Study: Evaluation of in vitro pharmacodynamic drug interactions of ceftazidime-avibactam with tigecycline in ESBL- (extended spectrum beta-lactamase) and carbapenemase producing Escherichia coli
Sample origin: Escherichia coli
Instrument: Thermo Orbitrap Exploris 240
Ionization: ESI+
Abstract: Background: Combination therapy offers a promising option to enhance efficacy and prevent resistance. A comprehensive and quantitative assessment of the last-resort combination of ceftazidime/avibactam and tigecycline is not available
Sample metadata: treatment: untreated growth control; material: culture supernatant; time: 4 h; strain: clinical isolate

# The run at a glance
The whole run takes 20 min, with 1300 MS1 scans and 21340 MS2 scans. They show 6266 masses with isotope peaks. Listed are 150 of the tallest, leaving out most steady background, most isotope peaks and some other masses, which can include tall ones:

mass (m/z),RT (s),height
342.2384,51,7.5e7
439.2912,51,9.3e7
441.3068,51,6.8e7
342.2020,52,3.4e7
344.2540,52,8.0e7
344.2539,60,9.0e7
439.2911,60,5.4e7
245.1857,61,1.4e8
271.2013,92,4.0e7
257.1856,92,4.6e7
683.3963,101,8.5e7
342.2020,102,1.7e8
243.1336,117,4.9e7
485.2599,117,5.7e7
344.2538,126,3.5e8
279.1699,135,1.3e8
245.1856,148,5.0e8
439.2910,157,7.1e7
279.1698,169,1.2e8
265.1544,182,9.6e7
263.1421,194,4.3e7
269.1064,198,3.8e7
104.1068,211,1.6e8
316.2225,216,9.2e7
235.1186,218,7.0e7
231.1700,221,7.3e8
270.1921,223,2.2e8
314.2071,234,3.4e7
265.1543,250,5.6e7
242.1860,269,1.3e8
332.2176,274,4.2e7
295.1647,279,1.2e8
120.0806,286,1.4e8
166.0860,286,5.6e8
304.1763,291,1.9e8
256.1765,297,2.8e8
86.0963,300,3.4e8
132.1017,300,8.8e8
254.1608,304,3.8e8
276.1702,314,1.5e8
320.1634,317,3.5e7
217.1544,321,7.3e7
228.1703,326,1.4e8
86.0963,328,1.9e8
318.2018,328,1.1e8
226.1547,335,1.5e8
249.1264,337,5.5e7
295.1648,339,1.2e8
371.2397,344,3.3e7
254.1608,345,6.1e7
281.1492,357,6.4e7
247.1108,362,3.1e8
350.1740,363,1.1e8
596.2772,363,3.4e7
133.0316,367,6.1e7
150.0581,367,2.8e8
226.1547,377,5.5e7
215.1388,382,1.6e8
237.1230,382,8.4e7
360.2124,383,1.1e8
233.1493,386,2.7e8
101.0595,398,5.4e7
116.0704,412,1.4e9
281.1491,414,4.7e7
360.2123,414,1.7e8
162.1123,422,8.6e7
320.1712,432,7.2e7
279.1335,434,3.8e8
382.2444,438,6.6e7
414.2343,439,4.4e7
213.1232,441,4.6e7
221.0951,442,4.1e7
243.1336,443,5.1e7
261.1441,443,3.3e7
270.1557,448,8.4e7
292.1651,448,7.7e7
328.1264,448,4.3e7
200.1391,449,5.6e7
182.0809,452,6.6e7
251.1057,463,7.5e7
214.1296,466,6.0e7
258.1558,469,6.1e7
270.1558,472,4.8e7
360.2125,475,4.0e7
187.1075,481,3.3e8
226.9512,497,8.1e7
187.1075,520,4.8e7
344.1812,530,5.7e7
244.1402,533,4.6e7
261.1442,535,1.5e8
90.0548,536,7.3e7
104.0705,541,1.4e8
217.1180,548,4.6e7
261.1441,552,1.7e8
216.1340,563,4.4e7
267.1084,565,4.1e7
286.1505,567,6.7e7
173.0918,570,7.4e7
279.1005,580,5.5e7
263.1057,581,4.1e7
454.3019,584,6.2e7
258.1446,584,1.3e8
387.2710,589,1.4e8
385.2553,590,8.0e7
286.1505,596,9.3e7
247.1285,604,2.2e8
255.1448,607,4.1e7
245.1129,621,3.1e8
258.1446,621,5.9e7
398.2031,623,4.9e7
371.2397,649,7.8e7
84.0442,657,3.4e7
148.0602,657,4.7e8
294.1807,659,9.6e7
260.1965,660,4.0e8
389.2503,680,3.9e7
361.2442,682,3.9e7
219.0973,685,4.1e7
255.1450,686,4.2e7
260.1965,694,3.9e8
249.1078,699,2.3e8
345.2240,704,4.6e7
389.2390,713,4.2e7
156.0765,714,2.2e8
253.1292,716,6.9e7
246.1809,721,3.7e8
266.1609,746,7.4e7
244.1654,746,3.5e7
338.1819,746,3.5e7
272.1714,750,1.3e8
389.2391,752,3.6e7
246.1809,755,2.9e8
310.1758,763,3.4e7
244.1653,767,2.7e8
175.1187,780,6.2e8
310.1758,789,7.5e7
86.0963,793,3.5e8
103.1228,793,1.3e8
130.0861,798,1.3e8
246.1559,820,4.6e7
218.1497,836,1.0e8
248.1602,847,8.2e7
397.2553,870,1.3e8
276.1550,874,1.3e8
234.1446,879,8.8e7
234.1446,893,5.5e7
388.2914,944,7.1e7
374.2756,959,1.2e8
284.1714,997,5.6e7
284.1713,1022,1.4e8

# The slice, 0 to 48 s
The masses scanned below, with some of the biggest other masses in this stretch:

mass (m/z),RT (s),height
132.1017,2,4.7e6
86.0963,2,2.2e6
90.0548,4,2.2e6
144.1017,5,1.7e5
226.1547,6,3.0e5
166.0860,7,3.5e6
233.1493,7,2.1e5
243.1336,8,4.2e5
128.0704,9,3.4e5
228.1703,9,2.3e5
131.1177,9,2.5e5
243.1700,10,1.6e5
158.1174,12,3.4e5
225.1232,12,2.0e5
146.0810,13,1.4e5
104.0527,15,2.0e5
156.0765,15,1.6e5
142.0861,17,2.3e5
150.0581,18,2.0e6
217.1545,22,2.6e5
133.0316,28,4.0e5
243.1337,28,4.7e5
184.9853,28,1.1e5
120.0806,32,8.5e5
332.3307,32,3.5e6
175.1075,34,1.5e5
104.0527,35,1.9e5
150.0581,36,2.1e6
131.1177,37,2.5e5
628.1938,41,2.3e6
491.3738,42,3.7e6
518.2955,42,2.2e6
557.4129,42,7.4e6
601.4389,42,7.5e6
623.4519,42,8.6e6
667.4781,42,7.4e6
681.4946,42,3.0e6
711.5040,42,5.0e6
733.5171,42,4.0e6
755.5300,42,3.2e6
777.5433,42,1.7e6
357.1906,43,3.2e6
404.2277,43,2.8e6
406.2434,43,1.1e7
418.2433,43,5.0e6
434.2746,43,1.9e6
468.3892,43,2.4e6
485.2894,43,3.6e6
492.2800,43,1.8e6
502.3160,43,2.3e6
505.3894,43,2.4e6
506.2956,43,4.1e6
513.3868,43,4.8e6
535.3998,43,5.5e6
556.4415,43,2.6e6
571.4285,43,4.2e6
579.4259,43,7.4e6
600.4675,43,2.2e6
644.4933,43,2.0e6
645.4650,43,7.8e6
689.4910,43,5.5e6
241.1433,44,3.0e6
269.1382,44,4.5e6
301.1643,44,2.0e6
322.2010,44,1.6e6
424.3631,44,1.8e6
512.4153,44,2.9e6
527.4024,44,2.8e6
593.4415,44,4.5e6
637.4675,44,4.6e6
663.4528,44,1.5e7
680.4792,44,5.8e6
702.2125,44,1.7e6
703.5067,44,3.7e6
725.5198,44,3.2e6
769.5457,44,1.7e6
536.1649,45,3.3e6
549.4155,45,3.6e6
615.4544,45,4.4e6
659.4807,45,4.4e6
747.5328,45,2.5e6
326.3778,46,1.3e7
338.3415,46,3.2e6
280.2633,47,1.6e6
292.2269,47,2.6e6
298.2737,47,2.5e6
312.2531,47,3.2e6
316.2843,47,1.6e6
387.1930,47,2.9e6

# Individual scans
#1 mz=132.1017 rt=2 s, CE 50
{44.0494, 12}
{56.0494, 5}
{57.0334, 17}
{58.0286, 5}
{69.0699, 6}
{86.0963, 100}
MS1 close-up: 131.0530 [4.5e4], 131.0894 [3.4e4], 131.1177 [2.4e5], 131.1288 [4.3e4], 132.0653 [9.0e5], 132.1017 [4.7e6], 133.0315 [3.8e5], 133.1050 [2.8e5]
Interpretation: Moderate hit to Leucine, CC(C)CC(N)C(=O)O; C6H13NO2 as [M+H]+. The formula is firmer than the structure. The spectrum does not separate it from Norleucine (CCCCC(N)C(=O)O).
Fragment ions: m/z 86.0963 C5H12N+ (CH2O2 lost); m/z 69.0699 C5H9+ (CH5NO2 lost); m/z 44.0494 C2H6N+ (C4H8O2 lost)

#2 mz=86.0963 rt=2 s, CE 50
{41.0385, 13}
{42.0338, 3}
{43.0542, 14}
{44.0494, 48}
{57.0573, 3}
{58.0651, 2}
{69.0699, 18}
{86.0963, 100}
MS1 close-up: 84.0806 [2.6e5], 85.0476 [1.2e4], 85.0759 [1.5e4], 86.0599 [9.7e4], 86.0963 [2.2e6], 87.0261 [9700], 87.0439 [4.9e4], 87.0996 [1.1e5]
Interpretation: Ion formula C5H12N+; adduct and structure open. Possibly formed in the source.
Fragment ions: m/z 86.0963 C5H12N+ precursor; m/z 69.0699 C5H9+ (NH3 lost); m/z 58.0651 C3H8N+ (C2H4 lost); m/z 44.0494 C2H6N+ (C3H6 lost); m/z 43.0542 C3H7+ (C2H5N lost); m/z 42.0338 C2H4N+ (C3H8 lost); m/z 41.0385 C3H5+ (C2H7N lost)

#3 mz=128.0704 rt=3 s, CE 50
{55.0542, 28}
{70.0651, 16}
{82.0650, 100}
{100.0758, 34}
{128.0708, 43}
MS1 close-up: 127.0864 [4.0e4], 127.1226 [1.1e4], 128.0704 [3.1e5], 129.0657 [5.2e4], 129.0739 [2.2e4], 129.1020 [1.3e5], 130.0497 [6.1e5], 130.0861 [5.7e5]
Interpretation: Ion formula C6H10NO2+; adduct and structure open.
Ranked candidates: O=C(O)C1=NCCCC1 as [M+H]+ (0.31); Isoguvacine, O=C(O)C1=CCNCC1 as [M+H]+ (0.07); O=C(O)C1CCC(O)CN1 as [M+H-H2O]+ (0.04); 4-Methylene-proline, C=C1CNC(C(=O)O)C1 as [M+H]+ (0.04); something else (0.54)
Fragment ions: m/z 128.0708 C6H10NO2+ precursor; m/z 100.0758 C5H10NO+ (CO lost); m/z 82.0650 C5H8N+ (CH2O2 lost); m/z 70.0651 C4H8N+ (C2H2O2 lost); m/z 55.0542 C4H7+ (C2H3NO2 lost)

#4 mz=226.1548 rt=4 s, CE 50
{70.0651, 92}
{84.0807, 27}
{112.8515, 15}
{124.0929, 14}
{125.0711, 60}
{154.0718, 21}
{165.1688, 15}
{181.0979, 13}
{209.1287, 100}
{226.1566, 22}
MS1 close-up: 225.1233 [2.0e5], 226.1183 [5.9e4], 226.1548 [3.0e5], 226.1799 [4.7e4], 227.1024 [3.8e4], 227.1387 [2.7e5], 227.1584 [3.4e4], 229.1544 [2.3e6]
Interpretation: C11H20N3O2+; most likely C11H19N3O2 as [M+H]+. No structure assigned.
Fragment ions: m/z 226.1566 C11H20N3O2+ precursor; m/z 209.1287 C11H17N2O2+ (NH3 lost); m/z 181.0979 C9H13N2O2+ (C2H7N lost); m/z 125.0711 C6H9N2O+; m/z 84.0807 C5H10N+; m/z 70.0651 C4H8N+

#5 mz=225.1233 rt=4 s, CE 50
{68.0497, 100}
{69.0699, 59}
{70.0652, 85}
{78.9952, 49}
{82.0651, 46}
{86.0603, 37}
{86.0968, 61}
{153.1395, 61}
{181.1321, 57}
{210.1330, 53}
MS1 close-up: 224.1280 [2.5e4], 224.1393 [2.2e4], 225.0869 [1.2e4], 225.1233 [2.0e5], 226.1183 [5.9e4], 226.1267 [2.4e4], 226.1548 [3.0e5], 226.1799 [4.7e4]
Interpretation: Ion formula C11H17N2O3+; adduct and structure open.
Fragment ions: m/z 86.0968 C5H12N+; m/z 86.0603 C4H8NO+; m/z 82.0651 C5H8N+; m/z 70.0652 C4H8N+; m/z 69.0699 C5H9+; m/z 68.0497 C4H6N+

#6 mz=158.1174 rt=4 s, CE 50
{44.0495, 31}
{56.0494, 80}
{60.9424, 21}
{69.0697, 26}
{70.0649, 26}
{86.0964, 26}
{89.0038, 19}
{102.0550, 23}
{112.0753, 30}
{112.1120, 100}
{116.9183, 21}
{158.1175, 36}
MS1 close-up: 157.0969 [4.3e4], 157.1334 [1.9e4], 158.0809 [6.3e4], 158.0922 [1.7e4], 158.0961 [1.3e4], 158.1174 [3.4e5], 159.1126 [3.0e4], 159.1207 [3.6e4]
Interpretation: C8H16NO2+; most likely C8H15NO2 as [M+H]+. No structure assigned.
Ranked candidates for C8H15NO2 [M+H]+: 2-(ethenylamino)-4-methylpentanoic acid, C=CNC(CC(C)C)C(=O)O (0.15); 2-methyl-4-(2-methylpropyl)-1,3-oxazolidin-5-one, CC(C)CC1NC(C)OC1=O (0.09); 2-(pentylideneamino)propanoic acid, CCCCC=NC(C)C(=O)O (0.06); C=CNC(C(=O)O)C(C)CC (in silico) (0.05); something else (0.65)
Fragment ions: m/z 158.1175 C8H16NO2+ precursor; m/z 112.1120 C7H14N+ (CH2O2 lost); m/z 112.0753 C6H10NO+ (C2H6O lost); m/z 102.0550 C4H8NO2+ (C4H8 lost); m/z 86.0964 C5H12N+ (C3H4O2 lost); m/z 70.0649 C4H8N+ (C4H8O2 lost); m/z 69.0697 C5H9+ (C3H7NO2 lost); m/z 56.0494 C3H6N+; m/z 44.0495 C2H6N+

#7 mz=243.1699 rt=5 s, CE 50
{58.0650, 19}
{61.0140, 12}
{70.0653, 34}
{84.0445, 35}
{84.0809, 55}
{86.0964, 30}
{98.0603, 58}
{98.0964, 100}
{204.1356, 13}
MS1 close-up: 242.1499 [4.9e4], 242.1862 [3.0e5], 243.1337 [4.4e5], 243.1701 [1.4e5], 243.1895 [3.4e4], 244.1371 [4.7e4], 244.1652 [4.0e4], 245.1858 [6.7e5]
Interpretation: Ion formula C12H23N2O3+; adduct and structure open.
Fragment ions: m/z 98.0964 C6H12N+; m/z 98.0603 C5H8NO+; m/z 86.0964 C5H12N+; m/z 84.0809 C5H10N+; m/z 84.0445 C4H6NO+; m/z 70.0653 C4H8N+; m/z 58.0650 C3H8N+

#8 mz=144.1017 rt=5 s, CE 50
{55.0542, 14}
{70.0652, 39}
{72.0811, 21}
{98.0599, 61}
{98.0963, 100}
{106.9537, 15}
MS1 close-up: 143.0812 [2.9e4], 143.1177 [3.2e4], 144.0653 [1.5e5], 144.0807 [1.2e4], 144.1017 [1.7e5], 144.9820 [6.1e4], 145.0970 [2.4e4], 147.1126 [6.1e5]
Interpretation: Ion formula C7H14NO2+; adduct and structure open.
Fragment ions: m/z 98.0963 C6H12N+ (CH2O2 lost); m/z 98.0599 C5H8NO+ (C2H6O lost); m/z 72.0811 C4H10N+ (C3H4O2 lost); m/z 70.0652 C4H8N+ (C3H6O2 lost); m/z 55.0542 C4H7+ (C3H7NO2 lost)

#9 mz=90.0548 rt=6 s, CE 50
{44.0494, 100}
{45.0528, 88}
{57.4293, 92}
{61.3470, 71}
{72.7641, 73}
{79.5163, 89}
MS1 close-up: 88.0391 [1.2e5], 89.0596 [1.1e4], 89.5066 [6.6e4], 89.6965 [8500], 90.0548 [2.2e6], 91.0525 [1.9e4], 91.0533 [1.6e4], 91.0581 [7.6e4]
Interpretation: C3H8NO2+; most likely C3H7NO2 as [M+H]+. No structure assigned. Some main peaks are unassigned, so the spectrum may be mixed.

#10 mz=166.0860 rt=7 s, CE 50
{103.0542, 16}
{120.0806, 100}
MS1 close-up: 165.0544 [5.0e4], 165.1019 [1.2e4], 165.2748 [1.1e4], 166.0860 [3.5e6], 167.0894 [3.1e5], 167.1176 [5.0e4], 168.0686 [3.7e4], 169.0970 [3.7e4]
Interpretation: Phenylalanine, C9H11NO2, [M+H]+, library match (level 2). SMILES NC(Cc1ccccc1)C(=O)O.
Fragment ions: m/z 120.0806 C8H10N+ (CH2O2 lost); m/z 103.0542 C8H7+ (CH5NO2 lost)

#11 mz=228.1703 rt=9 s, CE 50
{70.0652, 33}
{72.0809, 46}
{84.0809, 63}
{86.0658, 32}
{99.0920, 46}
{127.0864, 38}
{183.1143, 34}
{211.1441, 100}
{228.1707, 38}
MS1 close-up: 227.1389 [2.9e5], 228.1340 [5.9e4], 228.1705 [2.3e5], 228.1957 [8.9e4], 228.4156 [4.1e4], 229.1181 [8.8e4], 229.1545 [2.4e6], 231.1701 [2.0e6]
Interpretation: Ion formula C11H22N3O2+; adduct and structure open.
Fragment ions: m/z 228.1707 C11H22N3O2+ precursor; m/z 211.1441 C11H19N2O2+ (NH3 lost); m/z 127.0864 C6H11N2O+; m/z 99.0920 C5H11N2+; m/z 84.0809 C5H10N+; m/z 72.0809 C4H10N+; m/z 70.0652 C4H8N+

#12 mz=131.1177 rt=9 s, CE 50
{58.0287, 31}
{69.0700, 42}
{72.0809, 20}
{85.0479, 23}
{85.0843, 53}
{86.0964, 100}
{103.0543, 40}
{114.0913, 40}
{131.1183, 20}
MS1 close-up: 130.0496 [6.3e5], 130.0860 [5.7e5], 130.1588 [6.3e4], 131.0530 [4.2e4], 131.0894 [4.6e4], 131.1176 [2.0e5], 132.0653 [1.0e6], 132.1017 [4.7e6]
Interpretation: C6H15N2O+; most likely C6H14N2O as [M+H]+. No structure assigned.
Ranked candidates for C6H14N2O [M+H]+: N-(5-aminopentyl)formamide, NCCCCCNC=O (0.45); something else (0.55)
Fragment ions: m/z 131.1183 C6H15N2O+ precursor; m/z 114.0913 C6H12NO+ (NH3 lost); m/z 86.0964 C5H12N+ (CH3NO lost); m/z 72.0809 C4H10N+ (C2H5NO lost); m/z 69.0700 C5H9+ (CH6N2O lost); m/z 58.0287 C2H4NO+ (C4H11N lost)

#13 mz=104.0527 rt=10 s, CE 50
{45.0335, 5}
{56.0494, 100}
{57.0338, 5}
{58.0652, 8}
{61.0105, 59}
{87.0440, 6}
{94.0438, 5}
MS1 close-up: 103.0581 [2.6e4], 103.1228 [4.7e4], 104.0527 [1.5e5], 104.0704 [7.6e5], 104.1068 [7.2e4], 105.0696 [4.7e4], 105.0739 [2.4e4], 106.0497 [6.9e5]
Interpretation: Ion formula C4H10NS+; adduct and structure open. Possibly formed in the source.
Fragment ions: m/z 61.0105 C2H5S+ (C2H5N lost); m/z 58.0652 C3H8N+ (CH2S lost); m/z 56.0494 C3H6N+ (CH4S lost)

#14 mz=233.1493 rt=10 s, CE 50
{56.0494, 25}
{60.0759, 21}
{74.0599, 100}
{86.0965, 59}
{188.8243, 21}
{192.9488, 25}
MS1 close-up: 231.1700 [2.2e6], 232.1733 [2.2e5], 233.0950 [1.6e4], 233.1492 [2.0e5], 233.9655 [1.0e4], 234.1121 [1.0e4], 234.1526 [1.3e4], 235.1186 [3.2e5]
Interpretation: C10H21N2O4+; most likely C10H20N2O4 as [M+H]+. No structure assigned.
Ranked candidates for C10H20N2O4 [M+H]+: Threonylleucine, CC(C)CC(NC(=O)C(N)C(C)O)C(=O)O (0.11); Thr-Ile, CCC(C)C(NC(=O)C(N)C(C)O)C(=O)O (0.05); something else (0.84)
Fragment ions: m/z 86.0965 C5H12N+; m/z 74.0599 C3H8NO+; m/z 56.0494 C3H6N+

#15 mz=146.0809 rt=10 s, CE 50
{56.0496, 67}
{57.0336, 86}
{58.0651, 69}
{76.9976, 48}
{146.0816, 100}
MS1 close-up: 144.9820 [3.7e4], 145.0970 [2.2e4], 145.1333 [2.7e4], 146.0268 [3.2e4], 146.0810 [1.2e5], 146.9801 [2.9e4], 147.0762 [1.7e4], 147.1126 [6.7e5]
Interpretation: Ion formula C6H12NO3+; adduct and structure open.
Fragment ions: m/z 146.0816 C6H12NO3+ precursor; m/z 58.0651 C3H8N+ (C3H4O3 lost); m/z 57.0336 C3H5O+ (C3H7NO2 lost); m/z 56.0496 C3H6N+ (C3H6O3 lost)

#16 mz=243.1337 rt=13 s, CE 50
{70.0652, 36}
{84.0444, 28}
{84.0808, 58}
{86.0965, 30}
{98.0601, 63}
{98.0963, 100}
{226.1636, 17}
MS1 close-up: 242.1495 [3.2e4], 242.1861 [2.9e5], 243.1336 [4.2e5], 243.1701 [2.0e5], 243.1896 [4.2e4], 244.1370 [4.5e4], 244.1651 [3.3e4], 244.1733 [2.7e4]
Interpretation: Ion formula C11H19N2O4+; adduct and structure open.
Fragment ions: m/z 98.0963 C6H12N+; m/z 98.0601 C5H8NO+; m/z 86.0965 C5H12N+; m/z 84.0808 C5H10N+; m/z 84.0444 C4H6NO+; m/z 70.0652 C4H8N+

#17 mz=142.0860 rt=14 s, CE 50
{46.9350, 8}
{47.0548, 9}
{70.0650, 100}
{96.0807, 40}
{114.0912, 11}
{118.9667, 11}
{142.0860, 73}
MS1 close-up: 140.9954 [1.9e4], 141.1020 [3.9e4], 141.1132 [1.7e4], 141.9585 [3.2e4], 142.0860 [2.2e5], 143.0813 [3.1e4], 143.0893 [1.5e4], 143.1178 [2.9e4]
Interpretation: Ion formula C7H12NO2+; adduct and structure open.
Ranked candidates for C7H11NO2 [M+H]+: CC1OC(=O)C2CCCN12 (0.14); something else (0.86)
Fragment ions: m/z 142.0860 C7H12NO2+ precursor; m/z 114.0912 C6H12NO+ (CO lost); m/z 96.0807 C6H10N+ (CH2O2 lost); m/z 70.0650 C4H8N+ (C3H4O2 lost)

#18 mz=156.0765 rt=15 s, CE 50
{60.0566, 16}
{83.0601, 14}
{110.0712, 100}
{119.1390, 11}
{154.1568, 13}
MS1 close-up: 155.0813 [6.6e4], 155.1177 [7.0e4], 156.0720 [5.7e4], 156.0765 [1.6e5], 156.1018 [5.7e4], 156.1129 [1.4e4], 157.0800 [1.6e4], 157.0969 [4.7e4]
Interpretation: C6H10N3O2+; most likely C6H9N3O2 as [M+H]+. No structure assigned.
Ranked candidates for C6H9N3O2 [M+H]+: histidine, NC(Cc1c[nH]cn1)C(=O)O (0.45); something else (0.55)
Fragment ions: m/z 110.0712 C5H8N3+ (CH2O2 lost); m/z 83.0601 C4H7N2+ (C2H3NO2 lost)

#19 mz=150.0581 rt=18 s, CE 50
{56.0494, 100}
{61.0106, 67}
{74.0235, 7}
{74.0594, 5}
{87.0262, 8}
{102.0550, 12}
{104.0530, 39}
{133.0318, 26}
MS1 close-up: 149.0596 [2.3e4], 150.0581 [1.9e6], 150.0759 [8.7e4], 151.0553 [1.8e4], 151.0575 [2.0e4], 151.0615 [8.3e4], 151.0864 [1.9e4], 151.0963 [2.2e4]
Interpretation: Methionine, C5H11NO2S, [M+H]+, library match (level 2). SMILES CSCCC(N)C(=O)O.
Fragment ions: m/z 133.0318 C5H9O2S+ (NH3 lost); m/z 104.0530 C4H10NS+ (CH2O2 lost); m/z 102.0550 C4H8NO2+ (CH4S lost); m/z 87.0262 C4H7S+ (CH5NO2 lost); m/z 74.0594 C3H8NO+ (C2H4OS lost); m/z 74.0235 C2H4NO2+ (C3H8S lost); m/z 61.0106 C2H5S+ (C3H7NO2 lost); m/z 56.0494 C3H6N+ (C2H6O2S lost)

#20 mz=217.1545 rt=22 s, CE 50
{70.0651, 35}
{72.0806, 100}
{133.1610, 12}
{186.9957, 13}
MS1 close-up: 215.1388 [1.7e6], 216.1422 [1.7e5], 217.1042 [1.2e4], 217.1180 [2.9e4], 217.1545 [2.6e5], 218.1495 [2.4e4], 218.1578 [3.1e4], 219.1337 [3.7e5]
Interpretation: Tentatively Valylvaline, CC(C)C(N)C(=O)NC(C(=O)O)C(C)C or a related isomer (C10H20N2O3, [M+H]+). Likely class: Carboxylic acids and derivatives.
Fragment ions: m/z 72.0806 C4H10N+; m/z 70.0651 C4H8N+

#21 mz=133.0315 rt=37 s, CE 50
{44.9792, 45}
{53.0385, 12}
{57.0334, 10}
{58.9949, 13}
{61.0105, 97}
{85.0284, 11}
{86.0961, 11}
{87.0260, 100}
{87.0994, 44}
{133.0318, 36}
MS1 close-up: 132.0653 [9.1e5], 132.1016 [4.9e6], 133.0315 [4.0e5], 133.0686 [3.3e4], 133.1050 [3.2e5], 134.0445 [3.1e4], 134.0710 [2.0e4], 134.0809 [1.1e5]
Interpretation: Level 4: C5H9O2S+.
Fragment ions: m/z 133.0318 C5H9O2S+ precursor; m/z 87.0260 C4H7S+ (CH2O2 lost); m/z 85.0284 C4H5O2+ (CH4S lost); m/z 61.0105 C2H5S+ (C3H4O2 lost); m/z 58.9949 C2H3S+ (C3H6O2 lost); m/z 57.0334 C3H5O+ (C2H4OS lost); m/z 53.0385 C4H5+ (CH4O2S lost); m/z 44.9792 CHS+ (C4H8O2 lost)

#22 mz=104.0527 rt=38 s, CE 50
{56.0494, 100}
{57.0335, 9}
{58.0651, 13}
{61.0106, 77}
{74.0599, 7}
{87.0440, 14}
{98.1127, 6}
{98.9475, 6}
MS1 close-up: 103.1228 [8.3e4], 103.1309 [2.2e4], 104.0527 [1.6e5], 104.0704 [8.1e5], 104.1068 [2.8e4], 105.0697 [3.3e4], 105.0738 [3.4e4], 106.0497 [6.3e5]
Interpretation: Ion formula C4H10NS+; adduct and structure open. Possibly formed in the source.
Fragment ions: m/z 61.0106 C2H5S+ (C2H5N lost); m/z 58.0651 C3H8N+ (CH2S lost); m/z 56.0494 C3H6N+ (CH4S lost)

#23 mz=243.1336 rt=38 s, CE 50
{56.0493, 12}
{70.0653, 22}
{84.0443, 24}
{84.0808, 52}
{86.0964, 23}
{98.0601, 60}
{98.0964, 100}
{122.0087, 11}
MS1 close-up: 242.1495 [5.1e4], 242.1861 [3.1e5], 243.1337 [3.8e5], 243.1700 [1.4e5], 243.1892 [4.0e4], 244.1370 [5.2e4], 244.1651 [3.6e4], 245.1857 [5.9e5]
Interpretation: Ion formula C11H19N2O4+; adduct and structure open.
Fragment ions: m/z 98.0964 C6H12N+; m/z 98.0601 C5H8NO+; m/z 86.0964 C5H12N+; m/z 84.0808 C5H10N+; m/z 84.0443 C4H6NO+; m/z 70.0653 C4H8N+; m/z 56.0493 C3H6N+

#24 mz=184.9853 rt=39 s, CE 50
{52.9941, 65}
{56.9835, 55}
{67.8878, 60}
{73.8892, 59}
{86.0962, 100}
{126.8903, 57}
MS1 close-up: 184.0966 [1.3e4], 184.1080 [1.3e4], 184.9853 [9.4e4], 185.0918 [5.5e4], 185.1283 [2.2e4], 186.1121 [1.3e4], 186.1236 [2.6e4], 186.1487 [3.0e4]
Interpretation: Reads as inorganic or metal-containing ion.

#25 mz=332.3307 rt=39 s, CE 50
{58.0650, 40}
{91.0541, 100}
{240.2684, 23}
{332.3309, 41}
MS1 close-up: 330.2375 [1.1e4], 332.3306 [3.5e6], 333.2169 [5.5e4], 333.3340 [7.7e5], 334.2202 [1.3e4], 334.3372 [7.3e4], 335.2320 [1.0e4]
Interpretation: Benzyl-dimethyl-tetradecylammonium, CCCCCCCCCCCCCC[N+](C)(C)Cc1ccccc1 or a close isomer (C23H42N, [M]+). Likely class: Benzene and substituted derivatives.
Fragment ions: m/z 332.3309 C23H42N+ precursor; m/z 240.2684 C16H34N+ (C7H8 lost); m/z 91.0541 C7H7+; m/z 58.0650 C3H8N+

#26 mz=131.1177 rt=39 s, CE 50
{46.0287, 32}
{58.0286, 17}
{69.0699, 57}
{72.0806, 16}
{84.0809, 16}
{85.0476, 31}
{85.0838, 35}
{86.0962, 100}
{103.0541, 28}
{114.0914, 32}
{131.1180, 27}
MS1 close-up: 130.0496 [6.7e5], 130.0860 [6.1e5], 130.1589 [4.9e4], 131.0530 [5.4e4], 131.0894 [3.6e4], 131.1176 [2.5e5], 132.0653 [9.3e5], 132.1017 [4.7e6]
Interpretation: C6H15N2O+; most likely C6H14N2O as [M+H]+. No structure assigned.
Ranked candidates for C6H14N2O [M+H]+: N-(5-aminopentyl)formamide, NCCCCCNC=O (0.45); something else (0.55)
Fragment ions: m/z 131.1180 C6H15N2O+ precursor; m/z 114.0914 C6H12NO+ (NH3 lost); m/z 86.0962 C5H12N+ (CH3NO lost); m/z 84.0809 C5H10N+ (CH5NO lost); m/z 72.0806 C4H10N+ (C2H5NO lost); m/z 69.0699 C5H9+ (CH6N2O lost); m/z 58.0286 C2H4NO+ (C4H11N lost); m/z 46.0287 CH4NO+ (C5H11N lost)

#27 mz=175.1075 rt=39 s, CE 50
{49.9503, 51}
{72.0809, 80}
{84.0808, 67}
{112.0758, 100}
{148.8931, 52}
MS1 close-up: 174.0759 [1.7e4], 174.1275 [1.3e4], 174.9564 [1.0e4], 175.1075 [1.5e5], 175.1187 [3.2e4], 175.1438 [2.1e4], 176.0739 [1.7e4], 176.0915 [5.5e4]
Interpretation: C7H15N2O3+; most likely C7H14N2O3 as [M+H]+. No structure assigned.
Ranked candidates for C7H14N2O3 [M+H]+: N-epsilon-Formyl-L-lysine, NC(CCCCNC=O)C(=O)O (0.48); something else (0.52)
Fragment ions: m/z 112.0758 C6H10NO+ (CH5NO2 lost); m/z 84.0808 C5H10N+ (C2H5NO3 lost); m/z 72.0809 C4H10N+

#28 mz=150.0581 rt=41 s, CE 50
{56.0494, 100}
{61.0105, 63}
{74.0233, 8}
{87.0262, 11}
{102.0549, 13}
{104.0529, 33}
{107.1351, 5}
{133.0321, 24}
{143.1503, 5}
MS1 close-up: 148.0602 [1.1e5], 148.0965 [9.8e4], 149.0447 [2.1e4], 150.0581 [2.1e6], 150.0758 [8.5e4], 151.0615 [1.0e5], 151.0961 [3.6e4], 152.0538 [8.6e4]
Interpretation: C5H11NO2S, seen as [M+H]+. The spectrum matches Methionine, CSCCC(N)C(=O)O (MSI level 2).
Fragment ions: m/z 133.0321 C5H9O2S+ (NH3 lost); m/z 104.0529 C4H10NS+ (CH2O2 lost); m/z 102.0549 C4H8NO2+ (CH4S lost); m/z 87.0262 C4H7S+ (CH5NO2 lost); m/z 74.0233 C2H4NO2+ (C3H8S lost); m/z 61.0105 C2H5S+ (C3H7NO2 lost); m/z 56.0494 C3H6N+ (C2H6O2S lost)

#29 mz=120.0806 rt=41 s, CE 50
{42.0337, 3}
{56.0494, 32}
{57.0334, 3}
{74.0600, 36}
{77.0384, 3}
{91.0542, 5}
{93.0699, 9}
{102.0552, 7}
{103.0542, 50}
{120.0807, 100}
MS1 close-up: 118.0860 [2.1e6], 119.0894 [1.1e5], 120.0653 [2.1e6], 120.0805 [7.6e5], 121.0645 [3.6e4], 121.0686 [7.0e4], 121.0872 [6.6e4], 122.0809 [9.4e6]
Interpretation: Ion formula C8H10N+; adduct and structure open. Possibly formed in the source.
Fragment ions: m/z 120.0807 C8H10N+ precursor; m/z 103.0542 C8H7+ (NH3 lost); m/z 93.0699 C7H9+ (HCN lost); m/z 91.0542 C7H7+ (CH3N lost); m/z 77.0384 C6H5+ (C2H5N lost); m/z 56.0494 C3H6N+ (C5H4 lost); m/z 42.0337 C2H4N+ (C6H6 lost)

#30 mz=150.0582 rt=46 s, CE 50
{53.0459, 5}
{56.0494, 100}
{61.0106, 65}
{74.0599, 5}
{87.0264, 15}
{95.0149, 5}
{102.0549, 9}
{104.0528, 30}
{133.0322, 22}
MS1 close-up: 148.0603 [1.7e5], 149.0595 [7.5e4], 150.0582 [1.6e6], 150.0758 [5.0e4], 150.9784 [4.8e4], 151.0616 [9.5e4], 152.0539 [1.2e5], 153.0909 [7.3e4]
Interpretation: C5H11NO2S, seen as [M+H]+. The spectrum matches Methionine, CSCCC(N)C(=O)O (MSI level 2).
Fragment ions: m/z 133.0322 C5H9O2S+ (NH3 lost); m/z 104.0528 C4H10NS+ (CH2O2 lost); m/z 102.0549 C4H8NO2+ (CH4S lost); m/z 87.0264 C4H7S+ (CH5NO2 lost); m/z 74.0599 C3H8NO+ (C2H4OS lost); m/z 61.0106 C2H5S+ (C3H7NO2 lost); m/z 56.0494 C3H6N+ (C2H6O2S lost)

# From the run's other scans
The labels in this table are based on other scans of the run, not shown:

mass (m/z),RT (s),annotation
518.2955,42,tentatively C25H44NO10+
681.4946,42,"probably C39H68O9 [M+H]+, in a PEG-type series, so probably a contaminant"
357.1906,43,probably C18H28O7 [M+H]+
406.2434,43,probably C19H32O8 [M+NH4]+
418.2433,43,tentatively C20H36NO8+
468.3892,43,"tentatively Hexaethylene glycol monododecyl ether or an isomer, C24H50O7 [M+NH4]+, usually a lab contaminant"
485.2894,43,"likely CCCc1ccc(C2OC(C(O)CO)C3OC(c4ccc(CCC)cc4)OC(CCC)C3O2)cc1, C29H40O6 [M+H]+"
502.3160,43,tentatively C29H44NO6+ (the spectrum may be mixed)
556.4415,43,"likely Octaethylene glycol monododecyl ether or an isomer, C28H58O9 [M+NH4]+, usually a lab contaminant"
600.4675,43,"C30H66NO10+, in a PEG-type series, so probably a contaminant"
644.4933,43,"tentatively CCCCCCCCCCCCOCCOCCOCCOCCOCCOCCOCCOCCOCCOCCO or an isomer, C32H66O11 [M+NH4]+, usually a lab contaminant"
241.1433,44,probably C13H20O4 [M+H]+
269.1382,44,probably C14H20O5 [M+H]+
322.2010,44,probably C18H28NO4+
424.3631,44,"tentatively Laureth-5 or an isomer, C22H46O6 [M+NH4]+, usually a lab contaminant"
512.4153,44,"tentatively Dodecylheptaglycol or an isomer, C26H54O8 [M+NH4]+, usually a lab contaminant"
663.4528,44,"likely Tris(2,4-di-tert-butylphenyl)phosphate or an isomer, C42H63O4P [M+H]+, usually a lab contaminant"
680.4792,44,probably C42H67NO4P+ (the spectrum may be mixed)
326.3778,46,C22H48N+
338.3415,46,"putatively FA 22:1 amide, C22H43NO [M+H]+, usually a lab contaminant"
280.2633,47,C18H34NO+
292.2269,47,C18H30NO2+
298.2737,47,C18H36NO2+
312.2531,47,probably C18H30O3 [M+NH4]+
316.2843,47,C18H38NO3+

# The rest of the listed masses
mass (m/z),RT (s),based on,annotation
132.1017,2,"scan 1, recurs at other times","tentatively Leucine or an isomer, C6H13NO2 [M+H]+ (perhaps background, or a peak's tail)"
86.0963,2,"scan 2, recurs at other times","C5H12N+ (perhaps background, or a peak's tail)"
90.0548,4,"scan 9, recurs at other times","probably C3H7NO2 [M+H]+ (the spectrum may be mixed) (perhaps background, or a peak's tail)"
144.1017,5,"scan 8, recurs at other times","C7H14NO2+ (perhaps background, or a peak's tail)"
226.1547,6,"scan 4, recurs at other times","probably C11H19N3O2 [M+H]+ (perhaps background, or a peak's tail)"
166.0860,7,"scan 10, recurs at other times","putatively Phenylalanine, C9H11NO2 [M+H]+ (perhaps background, or a peak's tail)"
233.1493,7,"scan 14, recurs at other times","probably C10H20N2O4 [M+H]+ (perhaps background, or a peak's tail)"
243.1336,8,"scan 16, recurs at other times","C11H19N2O4+ (perhaps background, or a peak's tail)"
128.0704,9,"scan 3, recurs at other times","C6H10NO2+ (perhaps background, or a peak's tail)"
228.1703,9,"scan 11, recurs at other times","C11H22N3O2+ (perhaps background, or a peak's tail)"
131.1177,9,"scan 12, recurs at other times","probably C6H14N2O [M+H]+ (perhaps background, or a peak's tail)"
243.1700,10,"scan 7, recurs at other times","C12H23N2O3+ (perhaps background, or a peak's tail)"
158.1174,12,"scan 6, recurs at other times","probably C8H15NO2 [M+H]+ (perhaps background, or a peak's tail)"
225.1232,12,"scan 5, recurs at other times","C11H17N2O3+ (perhaps background, or a peak's tail)"
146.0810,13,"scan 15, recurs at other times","C6H12NO3+ (perhaps background, or a peak's tail)"
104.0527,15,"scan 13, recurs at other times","C4H10NS+ (perhaps background, or a peak's tail)"
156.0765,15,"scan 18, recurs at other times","probably C6H9N3O2 [M+H]+ (perhaps background, or a peak's tail)"
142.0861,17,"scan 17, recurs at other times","C7H12NO2+ (perhaps background, or a peak's tail)"
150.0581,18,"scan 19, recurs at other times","putatively Methionine, C5H11NO2S [M+H]+ (perhaps background, or a peak's tail)"
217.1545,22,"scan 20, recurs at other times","tentatively Valylvaline or an isomer, C10H20N2O3 [M+H]+ (perhaps background, or a peak's tail)"
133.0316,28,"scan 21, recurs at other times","C5H9O2S+ (perhaps background, or a peak's tail)"
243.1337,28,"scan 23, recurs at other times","C11H19N2O4+ (perhaps background, or a peak's tail)"
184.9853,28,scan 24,probably an inorganic or metal-containing ion
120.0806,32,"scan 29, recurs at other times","C8H10N+ (perhaps background, or a peak's tail)"
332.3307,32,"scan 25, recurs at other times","Benzyl-dimethyl-tetradecylammonium or an isomer, C23H42N [M]+, usually a lab contaminant (perhaps background, or a peak's tail)"
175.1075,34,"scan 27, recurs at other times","probably C7H14N2O3 [M+H]+ (perhaps background, or a peak's tail)"
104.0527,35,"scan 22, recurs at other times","C4H10NS+ (perhaps background, or a peak's tail)"
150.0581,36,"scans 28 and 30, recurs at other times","putatively Methionine, C5H11NO2S [M+H]+ (perhaps background, or a peak's tail)"
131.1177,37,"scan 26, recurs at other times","probably C6H14N2O [M+H]+ (perhaps background, or a peak's tail)"
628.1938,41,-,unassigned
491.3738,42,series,"likely an ethoxylated polymer, one of a series with steps of C2H4O"
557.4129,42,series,"likely an ethoxylated polymer, one of a series with steps of C2H4O"
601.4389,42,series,"likely an ethoxylated polymer, one of a series with steps of C2H4O"
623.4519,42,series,"likely an ethoxylated polymer, one of a series with steps of C2H4O"
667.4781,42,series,"likely an ethoxylated polymer, one of a series with steps of C2H4O"
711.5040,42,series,"likely an ethoxylated polymer, one of a series with steps of C2H4O"
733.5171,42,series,"likely an ethoxylated polymer, one of a series with steps of C2H4O"
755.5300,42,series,"likely an ethoxylated polymer, one of a series with steps of C2H4O"
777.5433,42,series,"likely an ethoxylated polymer, one of a series with steps of C2H4O"
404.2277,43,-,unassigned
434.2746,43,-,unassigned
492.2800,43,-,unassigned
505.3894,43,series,"likely an ethoxylated polymer, one of a series with steps of C2H4O"
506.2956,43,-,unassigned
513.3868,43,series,"likely an ethoxylated polymer, one of a series with steps of C2H4O"
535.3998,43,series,"likely an ethoxylated polymer, one of a series with steps of C2H4O"
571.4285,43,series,"likely an ethoxylated polymer, one of a series with steps of C2H4O"
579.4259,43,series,"likely an ethoxylated polymer, one of a series with steps of C2H4O"
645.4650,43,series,"likely an ethoxylated polymer, one of a series with steps of C2H4O"
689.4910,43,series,"likely an ethoxylated polymer, one of a series with steps of C2H4O"
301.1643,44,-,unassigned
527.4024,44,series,"likely an ethoxylated polymer, one of a series with steps of C2H4O"
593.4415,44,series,"likely an ethoxylated polymer, one of a series with steps of C2H4O"
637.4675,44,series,"likely an ethoxylated polymer, one of a series with steps of C2H4O"
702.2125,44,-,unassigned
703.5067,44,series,"likely an ethoxylated polymer, one of a series with steps of C2H4O"
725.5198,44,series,"likely an ethoxylated polymer, one of a series with steps of C2H4O"
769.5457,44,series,"likely an ethoxylated polymer, one of a series with steps of C2H4O"
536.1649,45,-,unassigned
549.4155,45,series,"likely an ethoxylated polymer, one of a series with steps of C2H4O"
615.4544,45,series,"likely an ethoxylated polymer, one of a series with steps of C2H4O"
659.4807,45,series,"likely an ethoxylated polymer, one of a series with steps of C2H4O"
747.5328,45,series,"likely an ethoxylated polymer, one of a series with steps of C2H4O"
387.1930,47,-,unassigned